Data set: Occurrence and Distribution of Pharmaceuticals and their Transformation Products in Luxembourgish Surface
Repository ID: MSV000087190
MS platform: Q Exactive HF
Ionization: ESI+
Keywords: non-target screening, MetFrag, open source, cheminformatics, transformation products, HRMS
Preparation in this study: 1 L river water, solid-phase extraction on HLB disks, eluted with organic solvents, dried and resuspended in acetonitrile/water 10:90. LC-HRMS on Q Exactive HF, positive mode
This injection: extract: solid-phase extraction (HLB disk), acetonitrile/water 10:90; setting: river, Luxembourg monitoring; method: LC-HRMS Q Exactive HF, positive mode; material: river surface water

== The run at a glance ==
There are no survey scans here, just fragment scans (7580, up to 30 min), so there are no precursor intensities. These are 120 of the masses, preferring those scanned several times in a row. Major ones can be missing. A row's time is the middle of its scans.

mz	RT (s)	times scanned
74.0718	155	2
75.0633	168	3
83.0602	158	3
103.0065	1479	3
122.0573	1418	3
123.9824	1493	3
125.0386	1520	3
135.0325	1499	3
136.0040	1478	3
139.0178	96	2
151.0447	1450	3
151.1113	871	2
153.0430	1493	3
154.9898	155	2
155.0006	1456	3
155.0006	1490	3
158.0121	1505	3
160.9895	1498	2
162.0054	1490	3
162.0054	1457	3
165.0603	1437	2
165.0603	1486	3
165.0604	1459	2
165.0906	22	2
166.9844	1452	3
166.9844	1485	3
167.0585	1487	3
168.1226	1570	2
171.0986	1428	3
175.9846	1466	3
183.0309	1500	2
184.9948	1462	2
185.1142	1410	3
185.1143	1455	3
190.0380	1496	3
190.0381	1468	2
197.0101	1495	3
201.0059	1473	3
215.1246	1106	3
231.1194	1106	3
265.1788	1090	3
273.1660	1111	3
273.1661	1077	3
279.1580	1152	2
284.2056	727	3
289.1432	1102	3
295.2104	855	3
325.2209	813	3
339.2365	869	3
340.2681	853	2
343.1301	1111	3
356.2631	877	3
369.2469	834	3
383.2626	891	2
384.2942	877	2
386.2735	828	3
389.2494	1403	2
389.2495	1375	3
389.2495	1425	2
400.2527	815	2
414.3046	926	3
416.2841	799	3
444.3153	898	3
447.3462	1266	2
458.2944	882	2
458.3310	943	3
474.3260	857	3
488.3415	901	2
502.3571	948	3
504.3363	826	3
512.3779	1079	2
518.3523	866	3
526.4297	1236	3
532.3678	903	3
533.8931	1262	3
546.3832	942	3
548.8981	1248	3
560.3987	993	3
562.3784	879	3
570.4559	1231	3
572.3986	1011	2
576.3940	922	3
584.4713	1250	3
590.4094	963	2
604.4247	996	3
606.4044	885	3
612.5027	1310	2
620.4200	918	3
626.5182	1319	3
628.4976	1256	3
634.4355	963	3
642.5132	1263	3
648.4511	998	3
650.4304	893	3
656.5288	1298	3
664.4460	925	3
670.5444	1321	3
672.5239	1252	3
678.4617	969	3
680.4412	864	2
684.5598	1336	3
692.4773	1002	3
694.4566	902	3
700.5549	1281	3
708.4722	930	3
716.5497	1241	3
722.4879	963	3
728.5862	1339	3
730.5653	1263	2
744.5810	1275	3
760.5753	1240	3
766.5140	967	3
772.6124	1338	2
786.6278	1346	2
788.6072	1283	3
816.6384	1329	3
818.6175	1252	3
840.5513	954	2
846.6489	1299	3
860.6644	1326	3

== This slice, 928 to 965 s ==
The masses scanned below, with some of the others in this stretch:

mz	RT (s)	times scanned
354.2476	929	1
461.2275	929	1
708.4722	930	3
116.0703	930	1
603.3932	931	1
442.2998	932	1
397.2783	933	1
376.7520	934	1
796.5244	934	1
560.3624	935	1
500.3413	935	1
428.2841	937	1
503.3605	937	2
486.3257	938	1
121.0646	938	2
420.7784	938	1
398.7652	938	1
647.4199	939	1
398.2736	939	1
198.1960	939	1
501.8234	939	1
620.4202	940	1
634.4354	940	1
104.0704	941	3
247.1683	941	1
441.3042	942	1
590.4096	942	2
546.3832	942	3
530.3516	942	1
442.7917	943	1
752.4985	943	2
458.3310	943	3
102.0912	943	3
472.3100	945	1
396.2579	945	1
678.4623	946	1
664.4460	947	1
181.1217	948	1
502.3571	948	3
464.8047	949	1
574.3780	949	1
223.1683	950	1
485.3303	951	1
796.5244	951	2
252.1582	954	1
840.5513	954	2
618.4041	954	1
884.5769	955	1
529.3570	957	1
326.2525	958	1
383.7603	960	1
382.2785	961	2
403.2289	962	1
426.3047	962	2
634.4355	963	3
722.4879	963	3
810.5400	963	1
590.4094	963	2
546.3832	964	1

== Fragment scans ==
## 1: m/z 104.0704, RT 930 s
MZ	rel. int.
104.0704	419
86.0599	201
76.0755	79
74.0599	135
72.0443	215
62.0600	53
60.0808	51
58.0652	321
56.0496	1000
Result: The ion is C4H10NO2+. Confidence 1.00.
Assigned peaks: 56.0496 C3H6N+ loss of CH4O2 | 58.0652 C3H8N+ loss of CH2O2 | 60.0808 C3H10N+ loss of CO2 | 62.0600 C2H8NO+ loss of C2H2O | 72.0443 C3H6NO+ loss of CH4O | 74.0599 C3H8NO+ loss of CH2O | 76.0755 C3H10NO+ loss of CO | 86.0599 C4H8NO+ loss of H2O | 104.0704 precursor

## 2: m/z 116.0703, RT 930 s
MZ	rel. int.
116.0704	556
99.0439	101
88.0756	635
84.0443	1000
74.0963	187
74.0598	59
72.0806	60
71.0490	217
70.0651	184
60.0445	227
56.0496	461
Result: The ion is C5H10NO2+. Confidence 1.00.
Assigned peaks: 56.0496 C3H6N+ loss of C2H4O2 | 60.0445 C2H6NO+ loss of C3H4O | 70.0651 C4H8N+ loss of CH2O2 | 71.0490 C4H7O+ loss of CH3NO | 72.0806 C4H10N+ loss of CO2 | 74.0598 C3H8NO+ loss of C2H2O | 84.0443 C4H6NO+ loss of CH4O | 88.0756 C4H10NO+ loss of CO | 99.0439 C5H7O2+ loss of NH3 | 116.0704 precursor

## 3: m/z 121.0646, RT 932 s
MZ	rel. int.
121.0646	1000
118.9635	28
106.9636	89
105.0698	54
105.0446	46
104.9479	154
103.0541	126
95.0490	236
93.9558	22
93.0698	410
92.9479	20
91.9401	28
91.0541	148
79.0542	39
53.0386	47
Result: The ion is C8H9O+. Confidence 1.00.
Assigned peaks: 53.0386 C4H5+ loss of C4H4O | 79.0542 C6H7+ loss of C2H2O | 91.0541 C7H7+ loss of CH2O | 93.0698 C7H9+ loss of CO | 95.0490 C6H7O+ loss of C2H2 | 103.0541 C8H7+ loss of H2O | 121.0646 precursor

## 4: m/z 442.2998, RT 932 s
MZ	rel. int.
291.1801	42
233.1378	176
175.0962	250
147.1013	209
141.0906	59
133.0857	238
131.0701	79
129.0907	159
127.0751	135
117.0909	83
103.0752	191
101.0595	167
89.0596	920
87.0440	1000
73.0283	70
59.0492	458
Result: Likely formula C20H40O9 ([M+NH4]+, ion C20H44NO9+). Confidence 0.90.
Assigned peaks: 59.0492 C3H7O+ | 73.0283 C3H5O2+ | 87.0440 C4H7O2+ | 89.0596 C4H9O2+ | 101.0595 C5H9O2+ | 103.0752 C5H11O2+ | 117.0909 C6H13O2+ | 127.0751 C7H11O2+ | 129.0907 C7H13O2+ | 131.0701 C6H11O3+ | 133.0857 C6H13O3+ | 141.0906 C8H13O2+ | 147.1013 C7H15O3+ | 175.0962 C8H15O4+ | 233.1378 C11H21O5+

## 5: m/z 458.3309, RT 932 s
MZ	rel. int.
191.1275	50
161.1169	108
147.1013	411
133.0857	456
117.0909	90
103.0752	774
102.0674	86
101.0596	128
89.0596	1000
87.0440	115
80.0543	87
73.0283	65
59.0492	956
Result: Likely formula C21H44O9 ([M+NH4]+, ion C21H48NO9+). Confidence 0.96. Class: Organooxygen compounds.
Assigned peaks: 59.0492 C3H7O+ | 73.0283 C3H5O2+ | 87.0440 C4H7O2+ | 89.0596 C4H9O2+ | 101.0596 C5H9O2+ | 103.0752 C5H11O2+ | 117.0909 C6H13O2+ | 133.0857 C6H13O3+ | 147.1013 C7H15O3+ | 161.1169 C8H17O3+ | 191.1275 C9H19O4+
Ranked candidates for C21H44O9 [M+NH4]+: CCCCOCCOCCOCCOCCOCCOCCOCCOCCOC: 0.17 | none of these: 0.83

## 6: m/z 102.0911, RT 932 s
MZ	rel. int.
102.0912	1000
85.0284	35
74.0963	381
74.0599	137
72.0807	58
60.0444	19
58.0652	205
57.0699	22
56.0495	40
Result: The ion is C5H12NO+. Confidence 1.00.
Assigned peaks: 56.0495 C3H6N+ loss of C2H6O | 57.0699 C4H9+ loss of CH3NO | 58.0652 C3H8N+ loss of C2H4O | 60.0444 C2H6NO+ loss of C3H6 | 72.0807 C4H10N+ loss of CH2O | 74.0599 C3H8NO+ loss of C2H4 | 74.0963 C4H12N+ loss of CO | 102.0912 precursor

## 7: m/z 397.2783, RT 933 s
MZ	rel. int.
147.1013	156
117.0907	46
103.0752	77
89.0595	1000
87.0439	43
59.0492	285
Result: Likely formula C19H40O8 ([M+H]+, ion C19H41O8+). Confidence 0.95. Class: Organooxygen compounds.
Assigned peaks: 59.0492 C3H7O+ | 87.0439 C4H7O2+ | 89.0595 C4H9O2+ | 103.0752 C5H11O2+ | 117.0907 C6H13O2+ | 147.1013 C7H15O3+
Ranked candidates for C19H40O8 [M+H]+: CC(CO)OCC(C)OCC(C)OCC(C)OCC(C)OCCOCCO (in silico): 0.07 | COCC(O)COC(C)COC(C)COC(C)COC(C)COC(C)CO: 0.06 | none of these: 0.87

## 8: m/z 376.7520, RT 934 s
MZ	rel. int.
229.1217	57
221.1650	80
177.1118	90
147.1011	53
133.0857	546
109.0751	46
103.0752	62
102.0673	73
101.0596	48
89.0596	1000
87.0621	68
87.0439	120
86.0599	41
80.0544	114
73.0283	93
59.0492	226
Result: Small ions: 89.0596 C4H9O2+, 87.0439 C4H7O2+, 73.0283 C3H5O2+, 59.0492 C3H7O+. Formula: undetermined. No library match.

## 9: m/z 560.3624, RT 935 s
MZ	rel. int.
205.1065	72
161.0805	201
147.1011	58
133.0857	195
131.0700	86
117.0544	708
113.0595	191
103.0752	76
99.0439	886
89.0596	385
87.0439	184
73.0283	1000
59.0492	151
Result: Likely formula C25H50O12 ([M+NH4]+, ion C25H54NO12+). Confidence 0.99.
Assigned peaks: 59.0492 C3H7O+ | 73.0283 C3H5O2+ | 87.0439 C4H7O2+ | 89.0596 C4H9O2+ | 99.0439 C5H7O2+ | 103.0752 C5H11O2+ | 113.0595 C6H9O2+ | 117.0544 C5H9O3+ | 131.0700 C6H11O3+ | 133.0857 C6H13O3+ | 147.1011 C7H15O3+ | 161.0805 C7H13O4+ | 205.1065 C9H17O5+
Ranked candidates for C25H50O12 [M+NH4]+: CC(C)(C)OC(=O)CCOCCOCCOCCOCCOCCOCCOCCOCCOCCO: 0.26 | none of these: 0.74

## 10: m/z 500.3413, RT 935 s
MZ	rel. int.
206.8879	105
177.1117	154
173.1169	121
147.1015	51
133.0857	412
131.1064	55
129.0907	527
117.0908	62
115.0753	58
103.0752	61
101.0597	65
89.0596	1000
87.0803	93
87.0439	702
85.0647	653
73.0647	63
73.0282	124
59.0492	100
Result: Tentative composition C23H50NO10+. This spectrum alone may not be enough to confirm it. Confidence 0.62.
Assigned peaks: 59.0492 C3H7O+ | 73.0282 C3H5O2+ | 73.0647 C4H9O+ | 85.0647 C5H9O+ | 87.0439 C4H7O2+ | 87.0803 C5H11O+ | 89.0596 C4H9O2+ | 101.0597 C5H9O2+ | 103.0752 C5H11O2+ | 115.0753 C6H11O2+ | 117.0908 C6H13O2+ | 129.0907 C7H13O2+ | 131.1064 C7H15O2+ | 133.0857 C6H13O3+ | 147.1015 C7H15O3+ | 173.1169 C9H17O3+ | 177.1117 C8H17O4+

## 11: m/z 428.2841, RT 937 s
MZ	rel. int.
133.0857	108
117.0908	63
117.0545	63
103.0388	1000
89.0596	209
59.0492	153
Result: Likely formula C19H38O9 ([M+NH4]+, ion C19H42NO9+). Confidence 0.94. Class: Carboxylic acids and derivatives.
Assigned peaks: 59.0492 C3H7O+ | 89.0596 C4H9O2+ | 103.0388 C4H7O3+ | 117.0545 C5H9O3+ | 117.0908 C6H13O2+ | 133.0857 C6H13O3+

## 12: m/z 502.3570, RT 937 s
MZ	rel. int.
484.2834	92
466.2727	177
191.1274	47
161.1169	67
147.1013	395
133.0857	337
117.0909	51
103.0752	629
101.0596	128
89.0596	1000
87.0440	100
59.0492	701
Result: Likely formula C23H48O10 ([M+NH4]+, ion C23H52NO10+). Confidence 0.96. Class: Organooxygen compounds.
Assigned peaks: 59.0492 C3H7O+ | 87.0440 C4H7O2+ | 89.0596 C4H9O2+ | 101.0596 C5H9O2+ | 103.0752 C5H11O2+ | 117.0909 C6H13O2+ | 133.0857 C6H13O3+ | 147.1013 C7H15O3+ | 161.1169 C8H17O3+ | 191.1274 C9H19O4+
Ranked candidates for C23H48O10 [M+NH4]+: CCCCOCCOCCOCCOCCOCCOCCOCCOCCOCCOC: 0.20 | none of these: 0.80

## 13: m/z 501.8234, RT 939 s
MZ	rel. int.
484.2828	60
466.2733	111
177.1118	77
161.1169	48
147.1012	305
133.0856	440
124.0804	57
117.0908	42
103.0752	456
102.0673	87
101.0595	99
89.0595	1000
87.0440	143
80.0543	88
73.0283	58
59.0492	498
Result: Small ions: 89.0595 C4H9O2+, 87.0440 C4H7O2+, 73.0283 C3H5O2+, 59.0492 C3H7O+. Formula: undetermined. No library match.

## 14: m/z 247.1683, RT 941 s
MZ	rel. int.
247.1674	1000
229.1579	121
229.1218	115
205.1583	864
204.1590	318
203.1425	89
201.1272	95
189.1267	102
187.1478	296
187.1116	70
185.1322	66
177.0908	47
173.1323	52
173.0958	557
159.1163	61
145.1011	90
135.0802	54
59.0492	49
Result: The ion is C16H23O2+. Confidence 0.99.
Assigned peaks: 59.0492 C3H7O+ | 135.0802 C9H11O+ | 145.1011 C11H13+ | 159.1163 C12H15+ loss of C4H8O2 | 173.0958 C12H13O+ loss of C4H10O | 173.1323 C13H17+ loss of C3H6O2 | 177.0908 C11H13O2+ loss of C5H10 | 185.1322 C14H17+ loss of C2H6O2 | 187.1116 C13H15O+ loss of C3H8O | 187.1478 C14H19+ loss of C2H4O2 | 189.1267 C13H17O+ loss of C3H6O | 201.1272 C14H17O+ loss of C2H6O | 203.1425 C14H19O+ loss of C2H4O | 205.1583 C14H21O+ loss of C2H2O | 229.1579 C16H21O+ loss of H2O | 247.1674 precursor

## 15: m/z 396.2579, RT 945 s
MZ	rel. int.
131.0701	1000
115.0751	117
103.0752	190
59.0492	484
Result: Likely formula C18H34O8 ([M+NH4]+, ion C18H38NO8+). Confidence 0.93.
Assigned peaks: 59.0492 C3H7O+ | 103.0752 C5H11O2+ | 115.0751 C6H11O2+ | 131.0701 C6H11O3+

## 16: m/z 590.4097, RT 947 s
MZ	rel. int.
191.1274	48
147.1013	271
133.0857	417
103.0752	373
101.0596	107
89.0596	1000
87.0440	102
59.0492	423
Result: Likely formula C27H56O12 ([M+NH4]+, ion C27H60NO12+). Confidence 0.94.
Assigned peaks: 59.0492 C3H7O+ | 87.0440 C4H7O2+ | 89.0596 C4H9O2+ | 101.0596 C5H9O2+ | 103.0752 C5H11O2+ | 133.0857 C6H13O3+ | 147.1013 C7H15O3+ | 191.1274 C9H19O4+

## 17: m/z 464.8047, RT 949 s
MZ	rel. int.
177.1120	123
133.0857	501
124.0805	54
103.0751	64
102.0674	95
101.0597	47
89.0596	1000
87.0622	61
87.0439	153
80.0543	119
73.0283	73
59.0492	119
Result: Small ions: 89.0596 C4H9O2+, 87.0439 C4H7O2+, 73.0283 C3H5O2+, 59.0492 C3H7O+. Formula: undetermined. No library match.

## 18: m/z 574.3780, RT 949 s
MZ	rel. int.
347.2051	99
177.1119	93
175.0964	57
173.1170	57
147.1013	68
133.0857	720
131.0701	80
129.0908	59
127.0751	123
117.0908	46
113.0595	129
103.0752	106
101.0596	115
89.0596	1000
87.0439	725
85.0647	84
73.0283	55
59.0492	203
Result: Likely formula C26H52O12 ([M+NH4]+, ion C26H56NO12+). A better scan would help confirm this. Confidence 0.91.
Assigned peaks: 59.0492 C3H7O+ | 73.0283 C3H5O2+ | 85.0647 C5H9O+ | 87.0439 C4H7O2+ | 89.0596 C4H9O2+ | 101.0596 C5H9O2+ | 103.0752 C5H11O2+ | 113.0595 C6H9O2+ | 117.0908 C6H13O2+ | 127.0751 C7H11O2+ | 129.0908 C7H13O2+ | 131.0701 C6H11O3+ | 133.0857 C6H13O3+ | 147.1013 C7H15O3+ | 173.1170 C9H17O3+ | 175.0964 C8H15O4+ | 177.1119 C8H17O4+

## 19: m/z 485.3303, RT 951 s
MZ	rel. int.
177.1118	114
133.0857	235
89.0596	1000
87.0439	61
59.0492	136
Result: This mass peaks at the same time as that of scan 12, and together they fit one molecule, C23H48O10, as [M+NH4]+ there and [M+H]+ here. The ion is then C23H49O10+.
Assigned peaks: 59.0492 C3H7O+ | 87.0439 C4H7O2+ | 89.0596 C4H9O2+ | 133.0857 C6H13O3+ | 177.1118 C8H17O4+

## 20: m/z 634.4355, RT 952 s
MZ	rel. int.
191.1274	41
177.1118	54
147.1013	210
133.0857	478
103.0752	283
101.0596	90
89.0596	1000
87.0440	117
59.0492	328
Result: Likely formula C29H60O13 ([M+NH4]+, ion C29H64NO13+). Confidence 0.95.
Assigned peaks: 59.0492 C3H7O+ | 87.0440 C4H7O2+ | 89.0596 C4H9O2+ | 101.0596 C5H9O2+ | 103.0752 C5H11O2+ | 133.0857 C6H13O3+ | 147.1013 C7H15O3+ | 177.1118 C8H17O4+ | 191.1274 C9H19O4+

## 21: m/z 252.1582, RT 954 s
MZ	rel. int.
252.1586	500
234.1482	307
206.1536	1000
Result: Likely formula C14H21NO3 ([M+H]+, ion C14H22NO3+). Confidence 0.93.
Assigned peaks: 206.1536 C13H20NO+ loss of CH2O2 | 234.1482 C14H20NO2+ loss of H2O | 252.1586 precursor
Ranked candidates for C14H21NO3 [M+H]+: CC(C)CC(NCCc1ccc(O)cc1)C(=O)O: 0.10 | 8-(5-hydroxy-6-methyl-2-pyridinyl)octanoic acid, Cc1nc(CCCCCCCC(=O)O)ccc1O: 0.06 | 2-[(2-hydroxy-2-phenylethyl)amino]-4-methylpentanoic acid, CC(C)CC(NCC(O)c1ccccc1)C(=O)O: 0.05 | none of these: 0.79

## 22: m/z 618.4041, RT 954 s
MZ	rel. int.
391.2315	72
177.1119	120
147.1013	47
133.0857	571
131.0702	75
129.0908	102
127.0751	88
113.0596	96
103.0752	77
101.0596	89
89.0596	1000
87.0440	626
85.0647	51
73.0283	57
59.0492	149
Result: Likely formula C28H56O13 ([M+NH4]+, ion C28H60NO13+). Confidence 0.93.
Assigned peaks: 59.0492 C3H7O+ | 73.0283 C3H5O2+ | 85.0647 C5H9O+ | 87.0440 C4H7O2+ | 89.0596 C4H9O2+ | 101.0596 C5H9O2+ | 103.0752 C5H11O2+ | 113.0596 C6H9O2+ | 127.0751 C7H11O2+ | 129.0908 C7H13O2+ | 131.0702 C6H11O3+ | 133.0857 C6H13O3+ | 147.1013 C7H15O3+ | 177.1119 C8H17O4+

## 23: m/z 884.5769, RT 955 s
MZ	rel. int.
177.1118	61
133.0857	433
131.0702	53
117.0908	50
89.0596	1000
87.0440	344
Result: Small ions: 131.0702 C6H11O3+, 89.0596 C4H9O2+, 87.0440 C4H7O2+. Formula: undetermined. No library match.

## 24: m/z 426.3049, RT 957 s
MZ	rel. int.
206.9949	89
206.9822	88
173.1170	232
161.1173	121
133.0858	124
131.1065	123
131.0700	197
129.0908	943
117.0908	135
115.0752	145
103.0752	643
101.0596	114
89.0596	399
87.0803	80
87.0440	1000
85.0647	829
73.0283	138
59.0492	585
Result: Likely formula C20H40O8 ([M+NH4]+, ion C20H44NO8+). Confidence 0.95.
Assigned peaks: 59.0492 C3H7O+ | 73.0283 C3H5O2+ | 85.0647 C5H9O+ | 87.0440 C4H7O2+ | 87.0803 C5H11O+ | 89.0596 C4H9O2+ | 101.0596 C5H9O2+ | 103.0752 C5H11O2+ | 115.0752 C6H11O2+ | 117.0908 C6H13O2+ | 129.0908 C7H13O2+ | 131.0700 C6H11O3+ | 131.1065 C7H15O2+ | 133.0858 C6H13O3+ | 161.1173 C8H17O3+ | 173.1170 C9H17O3+

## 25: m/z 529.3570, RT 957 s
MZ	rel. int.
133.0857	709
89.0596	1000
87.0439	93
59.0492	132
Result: Tentative composition C25H53O11+. Confidence 0.84. Class: Organooxygen compounds.
Assigned peaks: 59.0492 C3H7O+ | 87.0439 C4H7O2+ | 89.0596 C4H9O2+ | 133.0857 C6H13O3+

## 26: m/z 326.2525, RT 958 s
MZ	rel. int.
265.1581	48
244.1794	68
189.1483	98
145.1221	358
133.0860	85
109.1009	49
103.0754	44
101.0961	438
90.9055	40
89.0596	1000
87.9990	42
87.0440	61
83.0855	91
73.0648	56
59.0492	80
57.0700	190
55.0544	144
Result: Likely formula C15H32O6 ([M+NH4]+, ion C15H36NO6+). Confidence 0.92. Class: Organooxygen compounds.
Assigned peaks: 55.0544 C4H7+ | 57.0700 C4H9+ | 59.0492 C3H7O+ | 73.0648 C4H9O+ | 83.0855 C6H11+ | 87.0440 C4H7O2+ | 89.0596 C4H9O2+ | 101.0961 C6H13O+ | 103.0754 C5H11O2+ | 109.1009 C8H13+ | 133.0860 C6H13O3+ | 145.1221 C8H17O2+
Ranked candidates for C15H32O6 [M+NH4]+: CCCCOCCOCCCOCCOCCOCCO (in silico): 0.12 | none of these: 0.88

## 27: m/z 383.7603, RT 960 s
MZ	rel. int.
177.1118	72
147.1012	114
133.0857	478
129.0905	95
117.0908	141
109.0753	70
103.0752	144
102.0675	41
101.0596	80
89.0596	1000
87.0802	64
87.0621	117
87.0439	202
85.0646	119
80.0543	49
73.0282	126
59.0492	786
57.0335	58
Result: Small ions: 109.0753 C6H9N2+, 101.0596 C5H9O2+, 89.0596 C4H9O2+, 87.0439 C4H7O2+, 73.0282 C3H5O2+, 59.0492 C3H7O+, 57.0335 C3H5O+. Formula: undetermined. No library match.

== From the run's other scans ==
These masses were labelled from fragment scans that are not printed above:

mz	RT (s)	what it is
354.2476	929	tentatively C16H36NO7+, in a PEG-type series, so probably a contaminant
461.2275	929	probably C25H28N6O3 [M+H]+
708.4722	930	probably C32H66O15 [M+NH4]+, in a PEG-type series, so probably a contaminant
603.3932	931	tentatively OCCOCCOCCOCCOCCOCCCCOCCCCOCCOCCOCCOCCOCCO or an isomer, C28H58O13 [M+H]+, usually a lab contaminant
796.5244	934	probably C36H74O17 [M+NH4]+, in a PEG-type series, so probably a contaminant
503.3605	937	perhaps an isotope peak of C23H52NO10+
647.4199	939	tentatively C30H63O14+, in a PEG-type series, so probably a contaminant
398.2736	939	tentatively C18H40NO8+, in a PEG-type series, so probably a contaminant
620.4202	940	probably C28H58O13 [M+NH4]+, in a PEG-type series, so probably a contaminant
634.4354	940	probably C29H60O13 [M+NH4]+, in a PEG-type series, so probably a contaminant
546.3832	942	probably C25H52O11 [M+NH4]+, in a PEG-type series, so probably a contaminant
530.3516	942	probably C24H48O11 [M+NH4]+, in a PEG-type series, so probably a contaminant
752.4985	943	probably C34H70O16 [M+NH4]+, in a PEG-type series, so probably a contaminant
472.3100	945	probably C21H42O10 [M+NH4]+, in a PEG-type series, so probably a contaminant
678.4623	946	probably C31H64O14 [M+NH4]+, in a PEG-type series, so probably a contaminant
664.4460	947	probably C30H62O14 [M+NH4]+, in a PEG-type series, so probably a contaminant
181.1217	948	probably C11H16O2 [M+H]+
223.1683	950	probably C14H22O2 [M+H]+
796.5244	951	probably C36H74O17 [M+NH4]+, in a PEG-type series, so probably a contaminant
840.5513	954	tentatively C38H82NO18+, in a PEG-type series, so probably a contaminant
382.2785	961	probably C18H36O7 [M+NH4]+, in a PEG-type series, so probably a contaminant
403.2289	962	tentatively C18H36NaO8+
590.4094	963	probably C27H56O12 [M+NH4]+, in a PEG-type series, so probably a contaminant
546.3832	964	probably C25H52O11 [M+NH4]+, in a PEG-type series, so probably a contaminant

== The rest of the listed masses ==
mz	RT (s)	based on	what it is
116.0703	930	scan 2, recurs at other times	C5H10NO2+ (perhaps background, or a peak's tail)
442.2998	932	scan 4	probably C20H40O9 [M+NH4]+, in a PEG-type series, so probably a contaminant
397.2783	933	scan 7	probably C19H40O8 [M+H]+
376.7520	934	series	likely a PEG-type polymer or detergent, in a series with steps of C2H4O
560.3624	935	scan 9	probably C25H50O12 [M+NH4]+, in a PEG-type series, so probably a contaminant
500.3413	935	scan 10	tentatively C23H50NO10+, in a PEG-type series, so probably a contaminant
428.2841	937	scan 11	probably C19H38O9 [M+NH4]+, in a PEG-type series, so probably a contaminant
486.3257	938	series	likely a PEG-type polymer or detergent, in a series with steps of C2H4O
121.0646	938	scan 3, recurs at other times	C8H9O+ (perhaps background, or a peak's tail)
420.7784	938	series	likely a PEG-type polymer or detergent, in a series with steps of C2H4O
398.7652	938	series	likely a PEG-type polymer or detergent, in a series with steps of C2H4O
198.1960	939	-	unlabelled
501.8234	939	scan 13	unlabelled
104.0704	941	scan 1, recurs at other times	C4H10NO2+ (perhaps background, or a peak's tail)
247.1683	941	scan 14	C16H23O2+
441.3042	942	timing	probably [M+H]+ of the molecule that gives 458.3310 (C21H44O9), in a PEG-type series, so probably a contaminant
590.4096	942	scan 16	probably C27H56O12 [M+NH4]+, in a PEG-type series, so probably a contaminant
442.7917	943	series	likely a PEG-type polymer or detergent, in a series with steps of C2H4O
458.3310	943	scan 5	probably C21H44O9 [M+NH4]+, in a PEG-type series, so probably a contaminant
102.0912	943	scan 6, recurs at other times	C5H12NO+ (perhaps background, or a peak's tail)
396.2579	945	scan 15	probably C18H34O8 [M+NH4]+
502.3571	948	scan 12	probably C23H48O10 [M+NH4]+, in a PEG-type series, so probably a contaminant
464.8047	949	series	likely a PEG-type polymer or detergent, in a series with steps of C2H4O
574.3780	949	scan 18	probably C26H52O12 [M+NH4]+, in a PEG-type series, so probably a contaminant
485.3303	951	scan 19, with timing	probably [M+H]+ of the molecule that gives 502.3571 (C23H48O10), in a PEG-type series, so probably a contaminant
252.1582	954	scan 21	probably C14H21NO3 [M+H]+
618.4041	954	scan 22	probably C28H56O13 [M+NH4]+, in a PEG-type series, so probably a contaminant
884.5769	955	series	likely a PEG-type polymer or detergent, in a series with steps of C2H4O
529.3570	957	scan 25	tentatively C25H53O11+
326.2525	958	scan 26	probably C15H32O6 [M+NH4]+, in a PEG-type series, so probably a contaminant
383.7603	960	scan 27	unlabelled
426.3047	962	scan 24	probably C20H40O8 [M+NH4]+, in a PEG-type series, so probably a contaminant
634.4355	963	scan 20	probably C29H60O13 [M+NH4]+, in a PEG-type series, so probably a contaminant
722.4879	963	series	likely a PEG-type polymer or detergent, in a series with steps of C2H4O
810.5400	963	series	likely a PEG-type polymer or detergent, in a series with steps of C2H4O

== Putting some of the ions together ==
- At 943 s, 2 masses probably come from one molecule, C21H44O9, in a PEG-type series, so probably a contaminant: 458.3310 [M+NH4]+ and 441.3042 [M+H]+.
- At 948 s, 2 masses probably come from one molecule, C23H48O10, in a PEG-type series, so probably a contaminant: 502.3571 [M+NH4]+ and 485.3303 [M+H]+.